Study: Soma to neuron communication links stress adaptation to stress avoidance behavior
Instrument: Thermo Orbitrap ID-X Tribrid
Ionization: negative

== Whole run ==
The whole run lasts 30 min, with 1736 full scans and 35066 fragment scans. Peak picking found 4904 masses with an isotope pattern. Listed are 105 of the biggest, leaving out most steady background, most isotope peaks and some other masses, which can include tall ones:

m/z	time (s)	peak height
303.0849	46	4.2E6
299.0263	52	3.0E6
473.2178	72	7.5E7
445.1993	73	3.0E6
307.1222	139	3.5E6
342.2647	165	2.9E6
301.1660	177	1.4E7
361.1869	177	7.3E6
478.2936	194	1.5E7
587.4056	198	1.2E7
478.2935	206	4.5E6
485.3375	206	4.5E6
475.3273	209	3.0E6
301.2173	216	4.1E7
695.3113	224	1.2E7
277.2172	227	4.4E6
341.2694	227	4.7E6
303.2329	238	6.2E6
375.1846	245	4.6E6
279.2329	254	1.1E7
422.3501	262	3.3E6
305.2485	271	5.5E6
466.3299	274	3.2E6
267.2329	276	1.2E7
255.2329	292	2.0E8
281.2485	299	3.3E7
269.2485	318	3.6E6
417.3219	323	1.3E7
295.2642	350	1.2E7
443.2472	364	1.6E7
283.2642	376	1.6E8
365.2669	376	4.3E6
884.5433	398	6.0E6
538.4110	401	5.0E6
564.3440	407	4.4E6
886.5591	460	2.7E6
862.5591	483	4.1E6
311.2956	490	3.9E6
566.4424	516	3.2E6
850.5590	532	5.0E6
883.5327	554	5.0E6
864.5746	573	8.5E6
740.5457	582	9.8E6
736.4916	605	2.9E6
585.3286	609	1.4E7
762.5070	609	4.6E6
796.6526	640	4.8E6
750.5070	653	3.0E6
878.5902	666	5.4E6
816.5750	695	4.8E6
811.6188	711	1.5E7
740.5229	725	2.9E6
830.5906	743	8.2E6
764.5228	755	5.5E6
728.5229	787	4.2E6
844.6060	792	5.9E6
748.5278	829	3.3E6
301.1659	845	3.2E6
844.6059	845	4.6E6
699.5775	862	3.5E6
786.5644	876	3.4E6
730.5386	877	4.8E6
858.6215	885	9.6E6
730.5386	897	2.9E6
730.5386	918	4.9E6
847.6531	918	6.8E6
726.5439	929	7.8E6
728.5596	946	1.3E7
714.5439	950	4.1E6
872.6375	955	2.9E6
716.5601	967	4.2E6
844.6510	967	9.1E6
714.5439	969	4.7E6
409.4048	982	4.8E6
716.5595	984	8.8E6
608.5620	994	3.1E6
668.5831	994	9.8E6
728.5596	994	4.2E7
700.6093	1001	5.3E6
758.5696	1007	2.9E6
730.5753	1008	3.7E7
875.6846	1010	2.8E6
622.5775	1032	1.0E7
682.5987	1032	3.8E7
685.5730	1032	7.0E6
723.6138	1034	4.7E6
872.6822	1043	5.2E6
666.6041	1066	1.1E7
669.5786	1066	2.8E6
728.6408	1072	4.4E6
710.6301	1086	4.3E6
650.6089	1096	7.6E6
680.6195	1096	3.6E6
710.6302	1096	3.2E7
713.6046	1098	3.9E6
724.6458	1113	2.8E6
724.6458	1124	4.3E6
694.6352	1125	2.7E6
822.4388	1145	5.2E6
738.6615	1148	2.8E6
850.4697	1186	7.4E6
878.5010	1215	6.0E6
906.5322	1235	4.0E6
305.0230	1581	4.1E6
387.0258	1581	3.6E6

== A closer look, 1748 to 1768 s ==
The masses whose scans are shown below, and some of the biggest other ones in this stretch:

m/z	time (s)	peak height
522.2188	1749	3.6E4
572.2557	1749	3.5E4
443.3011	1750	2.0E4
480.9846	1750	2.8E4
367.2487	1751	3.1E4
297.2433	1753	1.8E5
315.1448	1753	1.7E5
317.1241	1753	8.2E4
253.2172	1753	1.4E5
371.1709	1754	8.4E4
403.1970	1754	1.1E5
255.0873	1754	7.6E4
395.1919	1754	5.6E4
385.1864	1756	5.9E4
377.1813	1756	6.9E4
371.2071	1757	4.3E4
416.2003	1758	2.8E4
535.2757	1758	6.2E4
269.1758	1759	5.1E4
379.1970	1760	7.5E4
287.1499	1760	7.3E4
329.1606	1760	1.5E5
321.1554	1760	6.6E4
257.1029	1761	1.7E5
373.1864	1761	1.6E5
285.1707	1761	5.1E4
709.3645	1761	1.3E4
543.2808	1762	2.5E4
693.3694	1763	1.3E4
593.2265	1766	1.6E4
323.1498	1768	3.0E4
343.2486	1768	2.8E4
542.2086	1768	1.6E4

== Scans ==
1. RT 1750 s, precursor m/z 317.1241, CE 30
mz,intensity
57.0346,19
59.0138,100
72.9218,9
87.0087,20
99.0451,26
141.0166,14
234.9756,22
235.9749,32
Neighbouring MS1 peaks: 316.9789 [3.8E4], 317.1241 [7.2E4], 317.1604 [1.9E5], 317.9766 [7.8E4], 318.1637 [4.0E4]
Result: Best ion formula, uncertain: C14H21O8-. This scan alone may not settle the call. Estimated probability 0.83. The spectrum may be mixed.

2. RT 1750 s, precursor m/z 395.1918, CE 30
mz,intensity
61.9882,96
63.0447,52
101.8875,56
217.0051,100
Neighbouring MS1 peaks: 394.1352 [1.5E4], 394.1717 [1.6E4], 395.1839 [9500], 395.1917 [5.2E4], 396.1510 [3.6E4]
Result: Best ion formula, uncertain: C17H31O10-. This ion alone may not settle the call. Much of the strong signal is not assigned to this ion. The spectrum may be mixed.

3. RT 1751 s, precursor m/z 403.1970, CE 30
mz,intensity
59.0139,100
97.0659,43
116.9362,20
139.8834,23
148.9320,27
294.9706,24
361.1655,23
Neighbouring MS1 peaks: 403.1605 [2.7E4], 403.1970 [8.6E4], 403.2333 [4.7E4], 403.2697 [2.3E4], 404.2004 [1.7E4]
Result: Assigned product ions: 97.0659 C6H9O-, 59.0139 C2H3O2-. Best ion formula, uncertain: C19H31O9-. Estimated probability 0.65. The spectrum may be mixed.

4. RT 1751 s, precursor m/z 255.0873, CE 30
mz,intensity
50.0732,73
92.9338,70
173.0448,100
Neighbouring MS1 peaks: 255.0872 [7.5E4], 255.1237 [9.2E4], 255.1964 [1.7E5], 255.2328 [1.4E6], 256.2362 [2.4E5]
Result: Best ion formula, uncertain: C12H15O6-. The spectrum may be mixed.

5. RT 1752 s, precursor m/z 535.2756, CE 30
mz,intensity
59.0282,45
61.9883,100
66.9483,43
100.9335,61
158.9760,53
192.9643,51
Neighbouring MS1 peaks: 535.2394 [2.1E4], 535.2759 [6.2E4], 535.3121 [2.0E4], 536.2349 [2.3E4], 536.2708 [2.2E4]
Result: Best ion formula, uncertain: C25H43O12-. This ion alone may not settle the call. Much of the strong signal is not assigned to this ion.

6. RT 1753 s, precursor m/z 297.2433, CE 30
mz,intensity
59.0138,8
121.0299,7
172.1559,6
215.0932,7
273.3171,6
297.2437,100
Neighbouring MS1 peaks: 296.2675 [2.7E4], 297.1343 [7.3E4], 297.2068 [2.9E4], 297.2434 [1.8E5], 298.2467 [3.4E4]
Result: The ion is C18H33O3-.

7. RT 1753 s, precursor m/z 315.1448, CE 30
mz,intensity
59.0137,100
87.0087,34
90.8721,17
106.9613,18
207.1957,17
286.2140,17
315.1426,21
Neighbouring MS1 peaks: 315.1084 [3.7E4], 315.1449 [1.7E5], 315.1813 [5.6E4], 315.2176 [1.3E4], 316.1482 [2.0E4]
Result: The ion is C15H23O7-. This scan alone may not settle the call. Estimated probability 0.91.

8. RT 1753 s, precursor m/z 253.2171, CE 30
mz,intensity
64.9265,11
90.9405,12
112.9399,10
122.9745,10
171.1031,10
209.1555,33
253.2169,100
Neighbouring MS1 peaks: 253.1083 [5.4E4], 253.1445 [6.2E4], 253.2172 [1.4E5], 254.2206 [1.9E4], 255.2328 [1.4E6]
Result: Likely formula C16H30O2 ([M-H]-, ion C16H29O2-).

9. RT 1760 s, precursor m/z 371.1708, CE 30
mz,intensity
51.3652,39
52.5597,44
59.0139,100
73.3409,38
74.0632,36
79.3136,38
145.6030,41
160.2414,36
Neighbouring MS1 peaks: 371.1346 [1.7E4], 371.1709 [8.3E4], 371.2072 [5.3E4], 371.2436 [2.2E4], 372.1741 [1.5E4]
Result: Best ion formula, uncertain: C18H27O8-. This scan alone may not settle the call. Much of the strong signal is not assigned to this ion. The spectrum may be mixed.

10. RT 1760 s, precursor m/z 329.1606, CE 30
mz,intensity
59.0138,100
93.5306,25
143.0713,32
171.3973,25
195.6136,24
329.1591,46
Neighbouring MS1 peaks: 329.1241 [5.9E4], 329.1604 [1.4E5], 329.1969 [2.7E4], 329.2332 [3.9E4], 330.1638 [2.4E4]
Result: The ion is C16H25O7-. This scan alone may not settle the call. Estimated probability 0.95.

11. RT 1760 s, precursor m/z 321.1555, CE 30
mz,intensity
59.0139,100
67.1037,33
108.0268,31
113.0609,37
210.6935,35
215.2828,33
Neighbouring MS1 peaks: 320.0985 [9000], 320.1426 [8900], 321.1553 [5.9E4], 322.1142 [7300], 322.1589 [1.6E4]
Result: Best ion formula, uncertain: C14H25O8-. This scan alone may not settle the call. Estimated probability 0.86.

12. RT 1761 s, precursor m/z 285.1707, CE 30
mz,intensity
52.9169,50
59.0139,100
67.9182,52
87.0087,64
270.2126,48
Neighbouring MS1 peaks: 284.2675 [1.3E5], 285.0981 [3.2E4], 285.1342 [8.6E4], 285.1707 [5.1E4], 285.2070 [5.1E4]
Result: Best ion formula, uncertain: C15H25O5-. Estimated probability 0.64. The spectrum may be mixed.

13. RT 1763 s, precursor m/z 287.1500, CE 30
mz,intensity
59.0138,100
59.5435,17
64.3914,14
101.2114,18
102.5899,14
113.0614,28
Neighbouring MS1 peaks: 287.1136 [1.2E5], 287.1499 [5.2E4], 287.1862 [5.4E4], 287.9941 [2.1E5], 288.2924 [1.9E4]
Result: The ion is C14H23O6-. Estimated probability 0.93. The spectrum may be mixed.

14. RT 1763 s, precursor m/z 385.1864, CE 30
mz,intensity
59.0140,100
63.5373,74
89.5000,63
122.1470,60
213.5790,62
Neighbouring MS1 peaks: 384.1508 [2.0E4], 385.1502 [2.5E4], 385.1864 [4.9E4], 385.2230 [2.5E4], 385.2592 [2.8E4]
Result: Best ion formula, uncertain: C19H29O8-. This scan alone may not settle the call. Much of the strong signal is not assigned to this ion. The spectrum may be mixed.

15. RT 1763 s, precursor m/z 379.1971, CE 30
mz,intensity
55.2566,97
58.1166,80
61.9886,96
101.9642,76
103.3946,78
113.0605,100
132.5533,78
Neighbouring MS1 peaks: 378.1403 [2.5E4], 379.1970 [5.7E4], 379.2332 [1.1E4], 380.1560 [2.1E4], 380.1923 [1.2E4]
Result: Best ion formula, uncertain: C17H31O9-. This scan alone may not settle the call. Much of the strong signal is not assigned to this ion. The spectrum may be mixed.

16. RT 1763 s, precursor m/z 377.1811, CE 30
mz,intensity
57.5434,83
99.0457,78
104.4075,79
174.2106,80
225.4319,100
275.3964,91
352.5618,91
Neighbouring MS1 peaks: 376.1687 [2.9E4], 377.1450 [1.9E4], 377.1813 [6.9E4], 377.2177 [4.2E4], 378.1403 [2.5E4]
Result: Best ion formula, uncertain: C17H29O9-. This ion alone may not settle the call. Much of the strong signal is not assigned to this ion. The spectrum may be mixed.

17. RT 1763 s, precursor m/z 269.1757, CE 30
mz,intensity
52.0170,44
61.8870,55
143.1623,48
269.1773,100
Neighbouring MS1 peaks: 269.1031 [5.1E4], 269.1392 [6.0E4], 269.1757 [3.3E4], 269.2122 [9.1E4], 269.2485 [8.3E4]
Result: Best ion formula, uncertain: C15H25O4-. This scan alone may not settle the call. The spectrum may be mixed.

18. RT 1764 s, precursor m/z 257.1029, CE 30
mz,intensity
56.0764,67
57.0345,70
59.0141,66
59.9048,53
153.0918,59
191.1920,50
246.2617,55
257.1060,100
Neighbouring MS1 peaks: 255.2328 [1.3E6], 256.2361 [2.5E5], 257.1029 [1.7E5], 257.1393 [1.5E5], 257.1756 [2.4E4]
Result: Assigned ions: 59.0141 C2H3O2-, 57.0345 C3H5O-. Best ion formula, uncertain: C12H17O6-. The spectrum may be mixed.

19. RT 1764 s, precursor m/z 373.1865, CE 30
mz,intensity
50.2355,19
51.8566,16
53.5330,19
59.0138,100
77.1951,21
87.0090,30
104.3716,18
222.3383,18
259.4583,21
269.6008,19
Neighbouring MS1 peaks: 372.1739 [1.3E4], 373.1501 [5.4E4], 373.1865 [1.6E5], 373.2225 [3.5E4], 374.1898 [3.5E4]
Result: The ion is C18H29O8-. Much of the strong signal is not assigned to this ion.

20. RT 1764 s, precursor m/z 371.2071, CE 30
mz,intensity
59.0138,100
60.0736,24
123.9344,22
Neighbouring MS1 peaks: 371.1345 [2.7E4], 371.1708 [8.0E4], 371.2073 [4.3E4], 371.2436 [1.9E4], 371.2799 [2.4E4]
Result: The ion is C19H31O7-. Estimated probability 0.96. The spectrum may be mixed.

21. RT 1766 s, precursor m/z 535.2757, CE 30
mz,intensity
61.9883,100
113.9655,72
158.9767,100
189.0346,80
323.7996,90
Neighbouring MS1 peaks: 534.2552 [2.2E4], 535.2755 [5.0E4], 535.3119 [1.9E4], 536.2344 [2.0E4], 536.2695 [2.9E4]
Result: Best ion formula, uncertain: C25H43O12-. This ion alone may not settle the call. Much of the strong signal is not assigned to this ion.

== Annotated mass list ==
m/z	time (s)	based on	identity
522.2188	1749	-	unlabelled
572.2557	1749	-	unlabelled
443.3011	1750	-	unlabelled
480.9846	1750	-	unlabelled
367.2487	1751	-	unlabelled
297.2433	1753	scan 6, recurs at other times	probably C18H33O3- (perhaps background, or a peak's tail)
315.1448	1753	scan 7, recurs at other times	probably C15H23O7- (perhaps background, or a peak's tail)
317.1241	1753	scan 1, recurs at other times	tentatively C14H21O8- (the spectrum may be mixed) (perhaps background, or a peak's tail)
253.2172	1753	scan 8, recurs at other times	probably C16H30O2 [M-H]- (perhaps background, or a peak's tail)
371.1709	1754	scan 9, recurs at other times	tentatively C18H27O8- (the spectrum may be mixed) (perhaps background, or a peak's tail)
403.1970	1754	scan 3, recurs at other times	tentatively C19H31O9- (the spectrum may be mixed) (perhaps background, or a peak's tail)
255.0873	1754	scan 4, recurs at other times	tentatively C12H15O6- (the spectrum may be mixed) (perhaps background, or a peak's tail)
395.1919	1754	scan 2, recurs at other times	tentatively C17H31O10- (the spectrum may be mixed) (perhaps background, or a peak's tail)
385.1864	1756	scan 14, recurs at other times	tentatively C19H29O8- (the spectrum may be mixed) (perhaps background, or a peak's tail)
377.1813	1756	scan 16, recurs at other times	tentatively C17H29O9- (the spectrum may be mixed) (perhaps background, or a peak's tail)
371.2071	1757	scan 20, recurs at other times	C19H31O7- (the spectrum may be mixed) (perhaps background, or a peak's tail)
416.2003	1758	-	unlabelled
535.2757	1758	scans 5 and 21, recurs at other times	tentatively C25H43O12- (the spectrum may be mixed) (perhaps background, or a peak's tail)
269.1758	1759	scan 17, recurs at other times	tentatively C15H25O4- (the spectrum may be mixed) (perhaps background, or a peak's tail)
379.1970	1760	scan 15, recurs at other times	tentatively C17H31O9- (the spectrum may be mixed) (perhaps background, or a peak's tail)
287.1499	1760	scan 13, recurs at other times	C14H23O6- (the spectrum may be mixed) (perhaps background, or a peak's tail)
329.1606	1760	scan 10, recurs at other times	probably C16H25O7- (perhaps background, or a peak's tail)
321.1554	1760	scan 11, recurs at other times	tentatively C14H25O8- (perhaps background, or a peak's tail)
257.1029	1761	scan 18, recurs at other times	tentatively C12H17O6- (the spectrum may be mixed) (perhaps background, or a peak's tail)
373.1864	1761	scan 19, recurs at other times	probably C18H29O8- (the spectrum may be mixed) (perhaps background, or a peak's tail)
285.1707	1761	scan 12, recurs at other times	tentatively C15H25O5- (the spectrum may be mixed) (perhaps background, or a peak's tail)
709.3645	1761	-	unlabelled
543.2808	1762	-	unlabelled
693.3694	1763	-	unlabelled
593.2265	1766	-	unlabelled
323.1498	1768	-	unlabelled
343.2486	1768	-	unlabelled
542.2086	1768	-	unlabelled